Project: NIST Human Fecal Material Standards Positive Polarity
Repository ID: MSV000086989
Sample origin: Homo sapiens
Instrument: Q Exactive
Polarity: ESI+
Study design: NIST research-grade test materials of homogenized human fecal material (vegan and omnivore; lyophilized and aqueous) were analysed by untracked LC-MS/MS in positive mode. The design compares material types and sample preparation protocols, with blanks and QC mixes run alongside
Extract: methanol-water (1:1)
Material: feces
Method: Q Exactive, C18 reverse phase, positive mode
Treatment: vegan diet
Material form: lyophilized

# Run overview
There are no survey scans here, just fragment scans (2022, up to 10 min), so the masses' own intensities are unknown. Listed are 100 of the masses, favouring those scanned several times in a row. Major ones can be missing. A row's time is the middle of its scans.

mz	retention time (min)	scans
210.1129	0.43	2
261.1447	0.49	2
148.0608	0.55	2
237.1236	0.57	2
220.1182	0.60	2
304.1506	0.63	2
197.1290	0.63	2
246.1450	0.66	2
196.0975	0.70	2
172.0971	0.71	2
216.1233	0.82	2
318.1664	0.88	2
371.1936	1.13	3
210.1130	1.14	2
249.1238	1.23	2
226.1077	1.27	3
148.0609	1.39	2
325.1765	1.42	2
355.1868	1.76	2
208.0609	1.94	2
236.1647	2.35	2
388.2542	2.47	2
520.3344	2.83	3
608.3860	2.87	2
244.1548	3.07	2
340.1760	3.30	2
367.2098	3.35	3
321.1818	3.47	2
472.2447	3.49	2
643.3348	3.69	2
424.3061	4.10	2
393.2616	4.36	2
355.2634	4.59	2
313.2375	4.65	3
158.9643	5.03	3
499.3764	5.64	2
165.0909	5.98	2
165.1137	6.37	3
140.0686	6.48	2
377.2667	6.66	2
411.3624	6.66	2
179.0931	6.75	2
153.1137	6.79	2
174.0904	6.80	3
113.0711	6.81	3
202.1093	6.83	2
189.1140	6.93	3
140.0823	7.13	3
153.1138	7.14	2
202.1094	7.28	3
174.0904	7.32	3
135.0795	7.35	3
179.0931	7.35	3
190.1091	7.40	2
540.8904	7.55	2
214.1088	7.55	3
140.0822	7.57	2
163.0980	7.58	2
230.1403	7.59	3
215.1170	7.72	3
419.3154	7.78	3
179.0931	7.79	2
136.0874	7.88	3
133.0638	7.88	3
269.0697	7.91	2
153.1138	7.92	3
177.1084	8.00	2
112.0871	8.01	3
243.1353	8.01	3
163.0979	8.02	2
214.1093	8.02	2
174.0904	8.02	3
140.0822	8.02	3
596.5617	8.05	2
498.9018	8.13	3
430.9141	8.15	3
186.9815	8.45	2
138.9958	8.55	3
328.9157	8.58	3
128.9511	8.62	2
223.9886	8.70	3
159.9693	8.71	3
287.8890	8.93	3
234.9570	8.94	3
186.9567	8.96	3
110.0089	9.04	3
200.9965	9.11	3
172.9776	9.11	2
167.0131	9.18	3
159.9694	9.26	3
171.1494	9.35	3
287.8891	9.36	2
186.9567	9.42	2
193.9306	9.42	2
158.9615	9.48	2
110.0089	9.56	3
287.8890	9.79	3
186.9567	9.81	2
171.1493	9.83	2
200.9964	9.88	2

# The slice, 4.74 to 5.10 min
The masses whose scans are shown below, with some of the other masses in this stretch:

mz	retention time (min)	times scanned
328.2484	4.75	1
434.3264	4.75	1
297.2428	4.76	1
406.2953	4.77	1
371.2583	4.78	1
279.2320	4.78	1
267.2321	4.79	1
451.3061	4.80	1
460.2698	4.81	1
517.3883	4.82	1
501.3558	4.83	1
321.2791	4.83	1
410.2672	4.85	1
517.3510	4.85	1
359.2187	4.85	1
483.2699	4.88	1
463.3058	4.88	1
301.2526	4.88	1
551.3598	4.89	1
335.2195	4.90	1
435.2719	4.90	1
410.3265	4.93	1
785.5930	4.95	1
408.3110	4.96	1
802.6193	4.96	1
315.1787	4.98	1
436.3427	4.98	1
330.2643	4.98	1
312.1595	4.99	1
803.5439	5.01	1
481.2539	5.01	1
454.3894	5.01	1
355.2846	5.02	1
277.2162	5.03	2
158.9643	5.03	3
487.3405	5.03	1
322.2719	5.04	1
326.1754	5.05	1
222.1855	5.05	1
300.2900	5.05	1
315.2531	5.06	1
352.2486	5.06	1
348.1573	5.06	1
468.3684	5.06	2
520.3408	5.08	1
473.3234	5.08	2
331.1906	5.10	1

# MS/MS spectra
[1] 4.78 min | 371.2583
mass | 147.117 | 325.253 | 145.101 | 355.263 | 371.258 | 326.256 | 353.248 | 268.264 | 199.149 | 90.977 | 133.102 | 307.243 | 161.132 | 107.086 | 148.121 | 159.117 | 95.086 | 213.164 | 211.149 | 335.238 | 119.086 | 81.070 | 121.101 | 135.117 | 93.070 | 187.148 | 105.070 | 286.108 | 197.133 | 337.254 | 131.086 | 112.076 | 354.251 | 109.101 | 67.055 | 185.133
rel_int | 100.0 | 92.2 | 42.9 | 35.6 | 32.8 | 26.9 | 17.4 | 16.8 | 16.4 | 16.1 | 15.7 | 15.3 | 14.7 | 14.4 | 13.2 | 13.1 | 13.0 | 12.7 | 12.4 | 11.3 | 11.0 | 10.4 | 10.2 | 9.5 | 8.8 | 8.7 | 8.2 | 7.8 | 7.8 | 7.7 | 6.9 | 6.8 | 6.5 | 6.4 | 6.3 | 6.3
Composition C24H35O3+; not identified further. Estimated probability 1.00.
Peak assignments:
67.055 = C5H7+
81.070 = C6H9+
93.070 = C7H9+
95.086 = C7H11+
105.070 = C8H9+
107.086 = C8H11+
109.101 = C8H13+
119.086 = C9H11+
121.101 = C9H13+
131.086 = C10H11+
133.102 = C10H13+
135.117 = C10H15+
145.101 = C11H13+
147.117 = C11H15+
159.117 = C12H15+
161.132 = C12H17+
185.133 = C14H17+ (C10H18O3 lost)
187.148 = C14H19+ (C10H16O3 lost)
197.133 = C15H17+ (C9H18O3 lost)
199.149 = C15H19+ (C9H16O3 lost)
211.149 = C16H19+ (C8H16O3 lost)
213.164 = C16H21+ (C8H14O3 lost)
307.243 = C23H31+ (CH2O2 + H2O lost)
325.253 = C23H33O+ (CH2O2 lost)
335.238 = C24H31O+ (2 H2O lost)
353.248 = C24H33O2+ (H2O lost)
371.258 = precursor

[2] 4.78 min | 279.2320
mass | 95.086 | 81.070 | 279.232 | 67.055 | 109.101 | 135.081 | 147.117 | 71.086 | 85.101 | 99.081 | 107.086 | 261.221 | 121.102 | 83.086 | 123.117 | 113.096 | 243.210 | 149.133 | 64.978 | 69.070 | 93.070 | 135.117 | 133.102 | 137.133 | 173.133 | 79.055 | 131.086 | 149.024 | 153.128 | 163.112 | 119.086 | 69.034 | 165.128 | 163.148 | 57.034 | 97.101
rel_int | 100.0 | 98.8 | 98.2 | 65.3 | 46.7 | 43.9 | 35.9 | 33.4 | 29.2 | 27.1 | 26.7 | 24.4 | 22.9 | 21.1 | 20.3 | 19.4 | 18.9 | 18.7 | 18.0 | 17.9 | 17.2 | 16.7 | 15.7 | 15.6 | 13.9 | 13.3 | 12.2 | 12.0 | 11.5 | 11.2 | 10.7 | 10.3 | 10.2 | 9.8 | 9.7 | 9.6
Composition C18H31O2+; not identified further. Estimated probability 1.00. Class: Fatty Acyls.
Peak assignments:
57.034 = C3H5O+
67.055 = C5H7+
69.034 = C4H5O+
69.070 = C5H9+
71.086 = C5H11+
79.055 = C6H7+
81.070 = C6H9+ (C12H22O2 lost)
83.086 = C6H11+ (C12H20O2 lost)
85.101 = C6H13+ (C12H18O2 lost)
93.070 = C7H9+ (C11H22O2 lost)
95.086 = C7H11+ (C11H20O2 lost)
97.101 = C7H13+ (C11H18O2 lost)
99.081 = C6H11O+ (C12H20O lost)
107.086 = C8H11+ (C10H20O2 lost)
109.101 = C8H13+ (C10H18O2 lost)
113.096 = C7H13O+ (C11H18O lost)
119.086 = C9H11+ (C9H20O2 lost)
121.102 = C9H13+ (C9H18O2 lost)
123.117 = C9H15+ (C9H16O2 lost)
131.086 = C10H11+
133.102 = C10H13+ (C8H18O2 lost)
135.081 = C9H11O+ (C9H20O lost)
135.117 = C10H15+ (C8H16O2 lost)
137.133 = C10H17+ (C8H14O2 lost)
147.117 = C11H15+ (C7H16O2 lost)
149.133 = C11H17+ (C7H14O2 lost)
153.128 = C10H17O+ (C8H14O lost)
163.112 = C11H15O+ (C7H16O lost)
163.148 = C12H19+ (C6H12O2 lost)
165.128 = C11H17O+ (C7H14O lost)
243.210 = C18H27+ (2 H2O lost)
261.221 = C18H29O+ (H2O lost)
279.232 = precursor

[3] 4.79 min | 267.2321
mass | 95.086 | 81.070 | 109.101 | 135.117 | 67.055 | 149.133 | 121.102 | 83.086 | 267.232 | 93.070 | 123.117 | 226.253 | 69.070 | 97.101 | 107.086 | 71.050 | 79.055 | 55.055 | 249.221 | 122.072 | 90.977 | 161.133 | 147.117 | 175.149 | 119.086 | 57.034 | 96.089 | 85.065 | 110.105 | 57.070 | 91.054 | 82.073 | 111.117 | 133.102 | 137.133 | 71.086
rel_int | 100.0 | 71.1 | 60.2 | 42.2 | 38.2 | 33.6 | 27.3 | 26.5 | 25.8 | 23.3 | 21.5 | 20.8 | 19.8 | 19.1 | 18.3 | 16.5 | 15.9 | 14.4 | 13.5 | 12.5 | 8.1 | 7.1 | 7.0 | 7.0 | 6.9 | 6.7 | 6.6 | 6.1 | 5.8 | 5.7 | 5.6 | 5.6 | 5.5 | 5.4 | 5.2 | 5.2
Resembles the [M+H-H2O]+ spectrum of FA 18:2;O (m/z 279.2319); the precursor differs by -C. That gives C17H31O2+. The link is tentative.
Peak assignments:
55.055 = C4H7+
57.070 = C4H9+
67.055 = C5H7+
69.070 = C5H9+ (C12H22O2 lost)
71.050 = C4H7O+ (C13H24O lost)
71.086 = C5H11+ (C12H20O2 lost)
79.055 = C6H7+ (C11H24O2 lost)
81.070 = C6H9+ (C11H22O2 lost)
83.086 = C6H11+ (C11H20O2 lost)
85.065 = C5H9O+ (C12H22O lost)
91.054 = C7H7+
93.070 = C7H9+ (C10H22O2 lost)
95.086 = C7H11+ (C10H20O2 lost)
97.101 = C7H13+ (C10H18O2 lost)
107.086 = C8H11+ (C9H20O2 lost)
109.101 = C8H13+ (C9H18O2 lost)
111.117 = C8H15+ (C9H16O2 lost)
119.086 = C9H11+
121.102 = C9H13+ (C8H18O2 lost)
123.117 = C9H15+ (C8H16O2 lost)
133.102 = C10H13+
135.117 = C10H15+ (C7H16O2 lost)
137.133 = C10H17+ (C7H14O2 lost)
149.133 = C11H17+ (C6H14O2 lost)
249.221 = C17H29O+ (H2O lost)
267.232 = precursor

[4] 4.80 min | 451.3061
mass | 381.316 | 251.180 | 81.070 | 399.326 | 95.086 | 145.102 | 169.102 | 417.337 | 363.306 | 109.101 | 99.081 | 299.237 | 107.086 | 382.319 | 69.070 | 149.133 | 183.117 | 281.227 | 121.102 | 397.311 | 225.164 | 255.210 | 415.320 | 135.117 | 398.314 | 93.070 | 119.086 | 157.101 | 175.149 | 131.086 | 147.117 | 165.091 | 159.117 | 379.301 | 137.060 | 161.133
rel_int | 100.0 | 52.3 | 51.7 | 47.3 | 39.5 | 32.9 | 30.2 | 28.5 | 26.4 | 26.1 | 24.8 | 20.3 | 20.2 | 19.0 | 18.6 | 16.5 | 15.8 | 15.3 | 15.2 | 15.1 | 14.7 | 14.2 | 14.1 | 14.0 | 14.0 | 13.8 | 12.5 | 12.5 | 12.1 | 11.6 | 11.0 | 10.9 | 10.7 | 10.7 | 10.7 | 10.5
By mass alone: 169.102 C13H13+, 165.091 C10H13O2+, 161.133 C12H17+, 159.117 C12H15+, 157.101 C12H13+, 149.133 C11H17+, 147.117 C11H15+, 145.102 C11H13+, 137.060 C8H9O2+, 135.117 C10H15+, 131.086 C10H11+, 121.102 C9H13+, 119.086 C9H11+, 109.101 C8H13+, 107.086 C8H11+, 99.081 C6H11O+, 95.086 C7H11+, 93.070 C7H9+, 81.070 C6H9+, 69.070 C5H9+.

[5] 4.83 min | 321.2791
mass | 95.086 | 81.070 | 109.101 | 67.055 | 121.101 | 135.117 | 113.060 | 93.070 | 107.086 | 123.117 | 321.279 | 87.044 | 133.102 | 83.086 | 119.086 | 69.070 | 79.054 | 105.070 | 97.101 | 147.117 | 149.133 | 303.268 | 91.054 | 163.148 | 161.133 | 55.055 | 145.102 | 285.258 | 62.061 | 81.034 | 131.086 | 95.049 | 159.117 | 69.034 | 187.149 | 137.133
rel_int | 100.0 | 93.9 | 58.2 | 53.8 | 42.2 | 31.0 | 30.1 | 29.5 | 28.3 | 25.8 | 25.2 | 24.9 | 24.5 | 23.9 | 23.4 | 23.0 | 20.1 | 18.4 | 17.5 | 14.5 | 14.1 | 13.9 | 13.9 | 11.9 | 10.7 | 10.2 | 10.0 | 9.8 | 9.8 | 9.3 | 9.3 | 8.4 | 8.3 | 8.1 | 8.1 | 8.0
Composition C21H37O2+; not identified further. Estimated probability 1.00.
Peak assignments:
55.055 = C4H7+
67.055 = C5H7+
69.034 = C4H5O+
69.070 = C5H9+
79.054 = C6H7+
81.034 = C5H5O+
81.070 = C6H9+
83.086 = C6H11+
87.044 = C4H7O2+
91.054 = C7H7+
93.070 = C7H9+
95.049 = C6H7O+
95.086 = C7H11+
97.101 = C7H13+
105.070 = C8H9+
107.086 = C8H11+
109.101 = C8H13+
113.060 = C6H9O2+
119.086 = C9H11+
121.101 = C9H13+
123.117 = C9H15+ (C12H22O2 lost)
131.086 = C10H11+
133.102 = C10H13+ (C11H24O2 lost)
135.117 = C10H15+ (C11H22O2 lost)
137.133 = C10H17+ (C11H20O2 lost)
145.102 = C11H13+
147.117 = C11H15+ (C10H22O2 lost)
149.133 = C11H17+ (C10H20O2 lost)
159.117 = C12H15+
161.133 = C12H17+ (C9H20O2 lost)
163.148 = C12H19+ (C9H18O2 lost)
285.258 = C21H33+ (2 H2O lost)
303.268 = C21H35O+ (H2O lost)
321.279 = precursor

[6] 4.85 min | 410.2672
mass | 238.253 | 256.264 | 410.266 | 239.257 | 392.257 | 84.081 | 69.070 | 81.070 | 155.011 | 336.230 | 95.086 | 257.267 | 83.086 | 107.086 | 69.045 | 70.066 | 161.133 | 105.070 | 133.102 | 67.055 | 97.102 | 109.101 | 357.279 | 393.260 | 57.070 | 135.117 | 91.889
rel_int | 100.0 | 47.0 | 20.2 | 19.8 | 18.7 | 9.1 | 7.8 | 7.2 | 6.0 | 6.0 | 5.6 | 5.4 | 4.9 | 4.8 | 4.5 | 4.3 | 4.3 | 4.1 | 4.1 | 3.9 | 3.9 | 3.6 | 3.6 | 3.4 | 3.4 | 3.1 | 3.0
Lipid LPE O-14:1 (C19H40NO6P, [M+H]+); chains and positions are not fixed. Estimated probability 0.91.
Peak assignments:
69.070 = C5H9+
70.066 = C4H8N+
81.070 = C6H9+
83.086 = C6H11+
84.081 = C5H10N+
95.086 = C7H11+
105.070 = C8H9+
107.086 = C8H11+
133.102 = C10H13+
155.011 = C3H8O5P+
161.133 = C12H17+
238.253 = C16H32N+ (C3H9O6P lost)
256.264 = C16H34NO+ (C3H7O5P lost)
336.230 = C16H35NO4P+ (C3H6O2 lost)
392.257 = C19H39NO5P+ (H2O lost)
410.266 = precursor

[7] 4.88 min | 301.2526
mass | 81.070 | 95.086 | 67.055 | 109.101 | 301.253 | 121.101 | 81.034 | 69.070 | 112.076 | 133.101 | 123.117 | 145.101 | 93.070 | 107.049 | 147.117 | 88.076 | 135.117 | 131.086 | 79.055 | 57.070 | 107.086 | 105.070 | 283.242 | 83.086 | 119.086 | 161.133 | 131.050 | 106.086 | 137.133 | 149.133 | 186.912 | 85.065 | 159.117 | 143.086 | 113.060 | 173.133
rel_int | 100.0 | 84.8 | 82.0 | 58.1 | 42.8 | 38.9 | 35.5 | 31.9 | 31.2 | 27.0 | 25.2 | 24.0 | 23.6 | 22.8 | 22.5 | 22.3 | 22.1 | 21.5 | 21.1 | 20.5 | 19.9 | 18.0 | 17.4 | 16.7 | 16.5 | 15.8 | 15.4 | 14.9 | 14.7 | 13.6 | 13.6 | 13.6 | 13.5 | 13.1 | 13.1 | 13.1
Composition C21H33O+; not identified further. Estimated probability 0.99.
Peak assignments:
57.070 = C4H9+
67.055 = C5H7+
69.070 = C5H9+
79.055 = C6H7+
81.034 = C5H5O+
81.070 = C6H9+
83.086 = C6H11+
85.065 = C5H9O+
93.070 = C7H9+
95.086 = C7H11+
105.070 = C8H9+ (C13H24O lost)
107.049 = C7H7O+ (C14H26 lost)
107.086 = C8H11+ (C13H22O lost)
109.101 = C8H13+ (C13H20O lost)
119.086 = C9H11+ (C12H22O lost)
121.101 = C9H13+ (C12H20O lost)
123.117 = C9H15+ (C12H18O lost)
131.050 = C9H7O+ (C12H26 lost)
131.086 = C10H11+ (C11H22O lost)
133.101 = C10H13+ (C11H20O lost)
135.117 = C10H15+ (C11H18O lost)
137.133 = C10H17+ (C11H16O lost)
143.086 = C11H11+ (C10H22O lost)
145.101 = C11H13+ (C10H20O lost)
147.117 = C11H15+ (C10H18O lost)
149.133 = C11H17+ (C10H16O lost)
159.117 = C12H15+ (C9H18O lost)
161.133 = C12H17+ (C9H16O lost)
173.133 = C13H17+ (C8H16O lost)
283.242 = C21H31+ (H2O lost)
301.253 = precursor

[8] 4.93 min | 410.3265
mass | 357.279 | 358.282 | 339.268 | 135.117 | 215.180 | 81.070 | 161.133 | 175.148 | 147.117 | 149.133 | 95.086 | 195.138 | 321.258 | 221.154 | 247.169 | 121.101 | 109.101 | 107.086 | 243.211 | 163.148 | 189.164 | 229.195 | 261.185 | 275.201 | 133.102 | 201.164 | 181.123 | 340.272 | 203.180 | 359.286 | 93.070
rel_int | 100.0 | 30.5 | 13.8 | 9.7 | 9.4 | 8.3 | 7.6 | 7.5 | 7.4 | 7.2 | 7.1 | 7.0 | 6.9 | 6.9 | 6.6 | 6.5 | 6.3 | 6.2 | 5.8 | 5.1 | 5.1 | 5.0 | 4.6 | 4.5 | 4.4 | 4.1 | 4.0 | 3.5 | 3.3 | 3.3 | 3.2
[M+NH4]+, C24H40O4, C(CC(=O)O)C(C)C1CCC2C3CCC4CC(O)CCC4(C)C3CC(O)C12C, Deoxycholic acid [level 2] The spectrum does not separate it from ChenoDeoxyCholic acid (CC(CCC(=O)O)C1CCC2C3C(O)CC4CC(O)CCC4(C)C3CCC12C).
Peak assignments:
81.070 = C6H9+
93.070 = C7H9+
95.086 = C7H11+
107.086 = C8H11+
109.101 = C8H13+
121.101 = C9H13+
133.102 = C10H13+
135.117 = C10H15+
147.117 = C11H15+
149.133 = C11H17+
161.133 = C12H17+
163.148 = C12H19+
175.148 = C13H19+
181.123 = C11H17O2+
189.164 = C14H21+
195.138 = C12H19O2+
201.164 = C15H21+
215.180 = C16H23+
221.154 = C14H21O2+ (C10H23NO2 lost)
321.258 = C24H33+
339.268 = C24H35O+
357.279 = C24H37O2+ (2 H2O + NH3 lost)

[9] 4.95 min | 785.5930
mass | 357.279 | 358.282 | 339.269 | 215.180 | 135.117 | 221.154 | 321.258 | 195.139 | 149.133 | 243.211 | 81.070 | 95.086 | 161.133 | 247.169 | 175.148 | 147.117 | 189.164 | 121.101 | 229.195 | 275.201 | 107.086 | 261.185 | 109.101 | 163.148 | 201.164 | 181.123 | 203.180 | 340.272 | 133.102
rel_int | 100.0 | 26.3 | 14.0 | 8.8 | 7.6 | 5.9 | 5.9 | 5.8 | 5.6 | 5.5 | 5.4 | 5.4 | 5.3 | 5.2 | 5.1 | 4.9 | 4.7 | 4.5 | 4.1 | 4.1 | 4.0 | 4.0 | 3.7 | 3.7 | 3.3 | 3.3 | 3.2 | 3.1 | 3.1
Elutes with scan 8, and together they fit one molecule, C24H40O4, as [M+NH4]+ there and [2M+H]+ here. That would make the ion C48H81O8+.
Peak assignments:
81.070 = C6H9+
95.086 = C7H11+
107.086 = C8H11+
121.101 = C9H13+
135.117 = C10H15+
147.117 = C11H15+
149.133 = C11H17+
161.133 = C12H17+
175.148 = C13H19+
189.164 = C14H21+
195.139 = C12H19O2+
215.180 = C16H23+
221.154 = C14H21O2+
229.195 = C17H25+
243.211 = C18H27+
247.169 = C16H23O2+
275.201 = C18H27O2+
321.258 = C24H33+
339.269 = C24H35O+
357.279 = C24H37O2+

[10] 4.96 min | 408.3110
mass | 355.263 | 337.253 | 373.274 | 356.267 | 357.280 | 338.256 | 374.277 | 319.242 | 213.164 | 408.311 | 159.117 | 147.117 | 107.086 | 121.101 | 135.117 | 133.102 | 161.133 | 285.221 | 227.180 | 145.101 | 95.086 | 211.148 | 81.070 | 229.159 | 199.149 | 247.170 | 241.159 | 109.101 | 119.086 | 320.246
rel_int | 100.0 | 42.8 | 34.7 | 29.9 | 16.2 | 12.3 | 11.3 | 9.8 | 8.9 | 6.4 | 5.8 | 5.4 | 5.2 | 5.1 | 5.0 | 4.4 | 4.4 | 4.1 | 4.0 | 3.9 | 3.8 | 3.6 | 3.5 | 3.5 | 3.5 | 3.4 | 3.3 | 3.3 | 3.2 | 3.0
[M+NH4]+ of C24H38O4; a weak lead is 7alpha-hydroxy-3-oxo-5beta-cholan-24-oate, CC(CCC(=O)O)C1CCC2C3C(O)CC4CC(=O)CCC4(C)C3CCC12C or something close to it. Estimated probability 0.69.
Structure candidates for C24H38O4 [M+NH4]+, most likely first:
7alpha-hydroxy-3-oxo-5beta-cholan-24-oate, CC(CCC(=O)O)C1CCC2C3C(O)CC4CC(=O)CCC4(C)C3CCC12C (42%)
12alpha-hydroxy-3-oxo-5beta-cholan-24-oate, CC(CCC(=O)O)C1CCC2C3CCC4CC(=O)CCC4(C)C3CC(O)C12C (24%)
3beta-Hydroxy-11-oxo-5beta-cholan-24-oic Acid, CC(CCC(=O)O)C1CCC2C3CCC4CC(O)CCC4(C)C3C(=O)CC12C (6%)
CC(CCC(=O)O)C1CCC2C3CC(=O)C4CC(O)CCC4(C)C3CCC12C (5%)
none of these (23%)
Peak assignments:
107.086 = C8H11+
121.101 = C9H13+
133.102 = C10H13+
135.117 = C10H15+
147.117 = C11H15+
159.117 = C12H15+
161.133 = C12H17+
213.164 = C16H21+
319.242 = C24H31+
337.253 = C24H33O+
355.263 = C24H35O2+ (2 H2O + NH3 lost)
373.274 = C24H37O3+ (H2O + NH3 lost)
408.311 = precursor

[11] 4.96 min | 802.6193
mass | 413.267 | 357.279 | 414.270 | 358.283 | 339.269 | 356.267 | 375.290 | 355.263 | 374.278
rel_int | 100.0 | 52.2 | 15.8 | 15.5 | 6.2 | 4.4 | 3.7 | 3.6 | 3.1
Appears at about the same time as scan 8, and the two masses fit one molecule, C24H40O4, as [M+NH4]+ there and [2M+NH4]+ here. That would make the ion C48H84NO8+.

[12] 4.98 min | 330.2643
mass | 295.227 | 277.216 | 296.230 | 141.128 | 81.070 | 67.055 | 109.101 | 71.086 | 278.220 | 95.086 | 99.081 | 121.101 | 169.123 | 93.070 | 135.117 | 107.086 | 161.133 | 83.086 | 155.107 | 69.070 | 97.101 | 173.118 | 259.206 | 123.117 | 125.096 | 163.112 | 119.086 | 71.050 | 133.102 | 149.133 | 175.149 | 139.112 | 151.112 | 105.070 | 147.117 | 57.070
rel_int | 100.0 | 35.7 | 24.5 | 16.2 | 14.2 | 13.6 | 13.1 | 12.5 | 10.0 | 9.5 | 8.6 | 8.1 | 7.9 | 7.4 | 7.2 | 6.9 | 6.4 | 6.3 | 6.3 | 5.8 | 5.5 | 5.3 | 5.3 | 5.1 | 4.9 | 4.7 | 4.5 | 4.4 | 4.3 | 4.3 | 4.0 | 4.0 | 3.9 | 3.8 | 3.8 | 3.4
Ion C18H36NO4+, likely [M+NH4]+ of C18H32O4; structure open. Estimated probability 0.96.
Structure candidates for C18H32O4 [M+NH4]+, most likely first:
CCCCCC(=O)CCCC(=O)CCCCCCCC(=O)O (in silico) (7%)
none of these (93%)
Peak assignments:
67.055 = C5H7+
69.070 = C5H9+
71.050 = C4H7O+
71.086 = C5H11+
81.070 = C6H9+
83.086 = C6H11+
93.070 = C7H9+
95.086 = C7H11+
97.101 = C7H13+
99.081 = C6H11O+
107.086 = C8H11+
109.101 = C8H13+
119.086 = C9H11+
121.101 = C9H13+
123.117 = C9H15+
125.096 = C8H13O+
133.102 = C10H13+
135.117 = C10H15+
141.128 = C9H17O+ (C9H19NO3 lost)
149.133 = C11H17+
155.107 = C9H15O2+ (C9H21NO2 lost)
161.133 = C12H17+
163.112 = C11H15O+
169.123 = C10H17O2+ (C8H19NO2 lost)
173.118 = C9H17O3+ (C9H19NO lost)
175.149 = C13H19+
259.206 = C18H27O+
277.216 = C18H29O2+ (2 H2O + NH3 lost)
295.227 = C18H31O3+ (H2O + NH3 lost)

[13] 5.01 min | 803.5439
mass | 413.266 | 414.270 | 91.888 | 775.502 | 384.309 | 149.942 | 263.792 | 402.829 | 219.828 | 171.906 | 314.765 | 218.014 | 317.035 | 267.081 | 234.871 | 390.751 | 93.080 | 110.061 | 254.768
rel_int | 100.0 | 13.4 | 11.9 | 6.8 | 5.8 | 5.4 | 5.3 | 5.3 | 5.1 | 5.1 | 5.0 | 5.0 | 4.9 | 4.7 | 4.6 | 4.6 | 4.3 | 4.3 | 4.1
Comes out with scan 10, and the two masses fit one molecule, C24H38O4, as [M+NH4]+ there and [2M+Na]+ here. The ion is then C48H76NaO8+.
Peak assignments:
267.081 = C20H11O+
413.266 = C24H38NaO4+

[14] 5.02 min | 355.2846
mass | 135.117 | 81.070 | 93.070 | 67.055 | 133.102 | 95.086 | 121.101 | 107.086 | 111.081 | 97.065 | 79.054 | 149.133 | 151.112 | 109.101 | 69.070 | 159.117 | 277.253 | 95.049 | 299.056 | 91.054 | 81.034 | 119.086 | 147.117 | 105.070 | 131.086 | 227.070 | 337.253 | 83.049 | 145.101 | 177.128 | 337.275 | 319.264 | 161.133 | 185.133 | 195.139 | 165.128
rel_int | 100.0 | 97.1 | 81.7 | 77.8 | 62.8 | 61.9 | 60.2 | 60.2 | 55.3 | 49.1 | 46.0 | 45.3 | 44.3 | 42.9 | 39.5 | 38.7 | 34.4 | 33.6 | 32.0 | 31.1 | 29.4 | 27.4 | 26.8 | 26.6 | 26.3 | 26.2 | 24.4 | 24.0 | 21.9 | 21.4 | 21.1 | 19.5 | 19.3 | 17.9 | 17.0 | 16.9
Ion C21H39O4+, likely [M+H]+ of C21H38O4; structure open. Estimated probability 0.82.
Peak assignments:
67.055 = C5H7+
69.070 = C5H9+
79.054 = C6H7+
81.034 = C5H5O+
81.070 = C6H9+
83.049 = C5H7O+
91.054 = C7H7+
93.070 = C7H9+
95.049 = C6H7O+
95.086 = C7H11+
97.065 = C6H9O+
105.070 = C8H9+
107.086 = C8H11+
109.101 = C8H13+
111.081 = C7H11O+
119.086 = C9H11+
121.101 = C9H13+
131.086 = C10H11+
133.102 = C10H13+
135.117 = C10H15+
145.101 = C11H13+
147.117 = C11H15+
149.133 = C11H17+
151.112 = C10H15O+
159.117 = C12H15+
161.133 = C12H17+
165.128 = C11H17O+ (C10H22O3 lost)
177.128 = C12H17O+
185.133 = C14H17+
195.139 = C12H19O2+ (C9H20O2 lost)
277.253 = C19H33O+ (C2H6O3 lost)
319.264 = C21H35O2+ (2 H2O lost)
337.275 = C21H37O3+ (H2O lost)

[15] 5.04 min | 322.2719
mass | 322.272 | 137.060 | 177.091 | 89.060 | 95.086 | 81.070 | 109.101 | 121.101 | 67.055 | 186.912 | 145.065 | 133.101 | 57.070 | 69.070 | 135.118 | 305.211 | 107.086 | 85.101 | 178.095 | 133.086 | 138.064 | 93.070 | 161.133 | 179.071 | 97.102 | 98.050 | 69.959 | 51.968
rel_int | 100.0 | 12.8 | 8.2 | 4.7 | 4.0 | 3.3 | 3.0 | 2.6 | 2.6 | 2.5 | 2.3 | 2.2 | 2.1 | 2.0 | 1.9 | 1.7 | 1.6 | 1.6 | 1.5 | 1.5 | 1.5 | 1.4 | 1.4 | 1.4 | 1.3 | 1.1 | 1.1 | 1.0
Composition C18H37NNaO2+; not identified further. This ion alone may not settle the call. Estimated probability 0.98.
Peak assignments:
57.070 = C4H9+
67.055 = C5H7+
69.070 = C5H9+
81.070 = C6H9+
85.101 = C6H13+
93.070 = C7H9+
95.086 = C7H11+
97.102 = C7H13+
107.086 = C8H11+
109.101 = C8H13+
121.101 = C9H13+
133.101 = C10H13+
135.118 = C10H15+
161.133 = C12H17+
322.272 = precursor

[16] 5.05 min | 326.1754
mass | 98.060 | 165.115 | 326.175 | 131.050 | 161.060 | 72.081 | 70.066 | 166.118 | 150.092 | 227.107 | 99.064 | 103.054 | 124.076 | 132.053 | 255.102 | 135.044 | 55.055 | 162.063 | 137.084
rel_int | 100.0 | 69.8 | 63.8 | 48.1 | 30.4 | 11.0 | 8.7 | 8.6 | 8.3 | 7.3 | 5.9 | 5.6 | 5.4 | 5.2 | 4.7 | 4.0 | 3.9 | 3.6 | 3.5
Composition C20H24NO3+; not identified further. Estimated probability 1.00.
Peak assignments:
70.066 = C4H8N+
72.081 = C4H10N+
98.060 = C5H8NO+
103.054 = C8H7+
124.076 = C7H10NO+
131.050 = C9H7O+ (C11H17NO2 lost)
135.044 = C8H7O2+ (C12H17NO lost)
150.092 = C9H12NO+ (C11H12O2 lost)
161.060 = C10H9O2+ (C10H15NO lost)
165.115 = C10H15NO+•
227.107 = C15H15O2+ (C5H9NO lost)
255.102 = C16H15O3+ (C4H9N lost)
326.175 = precursor

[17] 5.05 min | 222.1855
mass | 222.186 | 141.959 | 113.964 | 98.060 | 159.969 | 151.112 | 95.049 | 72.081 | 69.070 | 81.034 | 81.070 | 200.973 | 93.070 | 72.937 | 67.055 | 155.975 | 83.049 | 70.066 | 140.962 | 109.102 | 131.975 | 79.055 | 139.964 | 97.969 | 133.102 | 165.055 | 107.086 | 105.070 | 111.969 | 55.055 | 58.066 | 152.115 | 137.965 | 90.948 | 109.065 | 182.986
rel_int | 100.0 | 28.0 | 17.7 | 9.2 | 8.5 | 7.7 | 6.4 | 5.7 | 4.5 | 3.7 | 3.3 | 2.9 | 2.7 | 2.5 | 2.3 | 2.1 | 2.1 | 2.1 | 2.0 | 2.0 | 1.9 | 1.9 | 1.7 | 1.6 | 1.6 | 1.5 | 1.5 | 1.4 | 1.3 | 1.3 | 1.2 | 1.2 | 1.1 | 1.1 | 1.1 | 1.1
Best ion formula, uncertain: C14H24NO+.

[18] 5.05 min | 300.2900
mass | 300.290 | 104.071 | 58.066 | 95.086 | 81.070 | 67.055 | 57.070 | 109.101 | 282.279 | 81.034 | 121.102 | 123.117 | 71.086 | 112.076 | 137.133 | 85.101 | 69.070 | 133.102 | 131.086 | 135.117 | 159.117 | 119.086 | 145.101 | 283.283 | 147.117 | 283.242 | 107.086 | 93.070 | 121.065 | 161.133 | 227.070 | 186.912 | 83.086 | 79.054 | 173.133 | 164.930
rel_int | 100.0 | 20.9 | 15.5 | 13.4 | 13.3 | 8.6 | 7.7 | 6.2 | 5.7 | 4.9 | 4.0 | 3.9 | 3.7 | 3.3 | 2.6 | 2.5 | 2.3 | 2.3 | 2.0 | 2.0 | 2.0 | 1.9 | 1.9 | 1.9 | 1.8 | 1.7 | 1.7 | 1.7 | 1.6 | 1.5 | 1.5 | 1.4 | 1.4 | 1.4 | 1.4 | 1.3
Composition C18H38NO2+; not identified further. Estimated probability 1.00.
Peak assignments:
57.070 = C4H9+
58.066 = C3H8N+
67.055 = C5H7+
69.070 = C5H9+
71.086 = C5H11+
79.054 = C6H7+
81.034 = C5H5O+
81.070 = C6H9+
83.086 = C6H11+
85.101 = C6H13+
93.070 = C7H9+
95.086 = C7H11+
104.071 = C4H10NO2+ (C14H28 lost)
107.086 = C8H11+
109.101 = C8H13+
112.076 = C6H10NO+
119.086 = C9H11+
121.102 = C9H13+
123.117 = C9H15+
133.102 = C10H13+
135.117 = C10H15+
137.133 = C10H17+
147.117 = C11H15+
161.133 = C12H17+
282.279 = C18H36NO+ (H2O lost)
300.290 = precursor

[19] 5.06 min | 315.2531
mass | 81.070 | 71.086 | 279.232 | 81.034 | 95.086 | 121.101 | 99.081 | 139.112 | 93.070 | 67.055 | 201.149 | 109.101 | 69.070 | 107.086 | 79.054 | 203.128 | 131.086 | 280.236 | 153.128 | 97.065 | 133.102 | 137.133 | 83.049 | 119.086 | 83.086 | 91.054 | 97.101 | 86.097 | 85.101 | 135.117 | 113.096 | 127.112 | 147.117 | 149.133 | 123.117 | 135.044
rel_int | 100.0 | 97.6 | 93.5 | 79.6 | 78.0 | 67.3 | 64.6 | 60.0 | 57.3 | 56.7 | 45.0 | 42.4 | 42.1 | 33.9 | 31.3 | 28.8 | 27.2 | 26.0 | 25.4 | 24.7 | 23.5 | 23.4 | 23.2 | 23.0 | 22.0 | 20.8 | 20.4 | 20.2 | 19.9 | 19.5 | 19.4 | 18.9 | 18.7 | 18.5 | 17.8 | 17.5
Mass differences fit 2 H2O to 279.232. By mass alone: 153.128 C10H17O+, 139.112 C9H15O+, 137.133 C10H17+, 127.112 C8H15O+, 123.117 C9H15+, 113.096 C7H13O+, 109.101 C8H13+, 107.086 C8H11+, 99.081 C6H11O+, 97.101 C7H13+, 97.065 C6H9O+, 95.086 C7H11+, 93.070 C7H9+, 91.054 C7H7+, 86.097 C5H12N+, 85.101 C6H13+, 83.086 C6H11+, 83.049 C5H7O+, 81.070 C6H9+, 81.034 C5H5O+, 79.054 C6H7+, 71.086 C5H11+, 69.070 C5H9+, 67.055 C5H7+. Possible markers: 91.054 (benzyl or tropylium), 86.097 (leucine or isoleucine immonium).

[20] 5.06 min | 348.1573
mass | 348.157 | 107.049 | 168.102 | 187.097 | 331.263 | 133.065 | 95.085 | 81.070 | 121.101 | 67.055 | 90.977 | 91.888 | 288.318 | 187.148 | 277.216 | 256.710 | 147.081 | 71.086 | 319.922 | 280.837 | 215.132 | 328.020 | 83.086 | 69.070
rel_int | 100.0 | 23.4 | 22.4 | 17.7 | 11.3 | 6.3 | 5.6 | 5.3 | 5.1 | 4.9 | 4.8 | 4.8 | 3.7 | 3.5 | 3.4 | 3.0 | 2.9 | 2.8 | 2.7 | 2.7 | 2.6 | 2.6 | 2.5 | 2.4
[M+Na]+ of C20H23NO3; best candidate, uncertain: O=C(C=CC=CCCC=Cc1ccc2c(c1)OCO2)N1CCCC1. This ion alone may not settle the call. Estimated probability 0.66.
Peak assignments:
67.055 = C5H7+
69.070 = C5H9+
71.086 = C5H11+
81.070 = C6H9+
83.086 = C6H11+
95.085 = C7H11+
107.049 = C7H7O+
121.101 = C9H13+
133.065 = C9H9O+
147.081 = C10H11O+
168.102 = C9H14NO2+ (C11H9NaO lost)
187.097 = C10H14NNaO+•
187.148 = C14H19+ (C6H4NNaO3 lost)
348.157 = precursor

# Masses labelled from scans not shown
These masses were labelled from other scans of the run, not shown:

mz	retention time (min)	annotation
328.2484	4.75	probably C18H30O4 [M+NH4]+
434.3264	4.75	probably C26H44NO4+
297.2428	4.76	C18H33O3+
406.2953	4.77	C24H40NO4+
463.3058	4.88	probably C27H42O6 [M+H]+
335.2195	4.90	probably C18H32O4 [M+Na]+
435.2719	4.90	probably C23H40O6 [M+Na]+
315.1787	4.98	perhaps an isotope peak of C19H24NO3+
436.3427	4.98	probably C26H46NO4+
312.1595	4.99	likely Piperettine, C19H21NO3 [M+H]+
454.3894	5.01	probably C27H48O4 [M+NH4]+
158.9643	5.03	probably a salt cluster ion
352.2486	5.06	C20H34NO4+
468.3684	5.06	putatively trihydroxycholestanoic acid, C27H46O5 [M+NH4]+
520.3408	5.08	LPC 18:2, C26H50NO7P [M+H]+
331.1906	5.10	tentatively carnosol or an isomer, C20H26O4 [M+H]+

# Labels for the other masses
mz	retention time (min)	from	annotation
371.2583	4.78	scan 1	C24H35O3+
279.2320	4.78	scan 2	C18H31O2+
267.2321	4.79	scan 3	C17H31O2+
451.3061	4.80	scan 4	unknown
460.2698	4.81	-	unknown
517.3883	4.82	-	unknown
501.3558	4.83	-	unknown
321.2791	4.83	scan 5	C21H37O2+
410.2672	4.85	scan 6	LPE O-14:1, C19H40NO6P [M+H]+
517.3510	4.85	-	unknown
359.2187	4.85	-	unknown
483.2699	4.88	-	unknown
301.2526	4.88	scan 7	C21H33O+
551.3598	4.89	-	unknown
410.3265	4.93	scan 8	putatively Deoxycholic acid or an isomer, C24H40O4 [M+NH4]+
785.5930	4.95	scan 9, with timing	probably [2M+H]+ of the molecule that gives 410.3265 (putatively Deoxycholic acid or an isomer)
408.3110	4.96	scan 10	tentatively 7alpha-hydroxy-3-oxo-5beta-cholan-24-oate or an isomer, C24H38O4 [M+NH4]+
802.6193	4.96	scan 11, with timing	probably [2M+NH4]+ of the molecule that gives 410.3265 (putatively Deoxycholic acid or an isomer)
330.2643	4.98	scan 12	probably C18H32O4 [M+NH4]+
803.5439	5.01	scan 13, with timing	probably [2M+Na]+ of the molecule that gives 408.3110 (tentatively 7alpha-hydroxy-3-oxo-5beta-cholan-24-oate or an isomer)
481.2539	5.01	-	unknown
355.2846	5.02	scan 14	probably C21H38O4 [M+H]+
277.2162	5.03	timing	probably [M+H-2H2O]+ of the molecule that gives 330.2643 (C18H32O4)
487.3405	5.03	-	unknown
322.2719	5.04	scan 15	probably C18H37NNaO2+
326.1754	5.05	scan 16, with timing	probably [M+H]+ of the molecule that gives 348.1573 (tentatively O=C(C=CC=CCCC=Cc1ccc2c(c1)OCO2)N1CCCC1)
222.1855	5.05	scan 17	tentatively C14H24NO+
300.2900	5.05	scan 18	C18H38NO2+
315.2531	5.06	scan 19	unknown
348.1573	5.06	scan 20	tentatively O=C(C=CC=CCCC=Cc1ccc2c(c1)OCO2)N1CCCC1, C20H23NO3 [M+Na]+
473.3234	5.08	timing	probably [M+Na]+ of the molecule that gives 468.3684 (putatively trihydroxycholestanoic acid)

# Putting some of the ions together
- At 4.93 min, 3 masses probably come from one molecule, putatively Deoxycholic acid or an isomer (C24H40O4): 410.3265 [M+NH4]+, 785.5930 [2M+H]+ and 802.6193 [2M+NH4]+.
- At 4.96 min, 2 masses probably come from one molecule, tentatively 7alpha-hydroxy-3-oxo-5beta-cholan-24-oate or an isomer (C24H38O4): 408.3110 [M+NH4]+ and 803.5439 [2M+Na]+.
- At 4.98 min, 2 masses probably come from one molecule, C18H32O4: 330.2643 [M+NH4]+ and 277.2162 [M+H-2H2O]+.
- At 5.06 min, 2 masses probably come from one molecule, tentatively O=C(C=CC=CCCC=Cc1ccc2c(c1)OCO2)N1CCCC1 (C20H23NO3): 348.1573 [M+Na]+ and 326.1754 [M+H]+.
- At 5.06 min, 2 masses probably come from one molecule, putatively trihydroxycholestanoic acid (C27H46O5): 468.3684 [M+NH4]+ and 473.3234 [M+Na]+.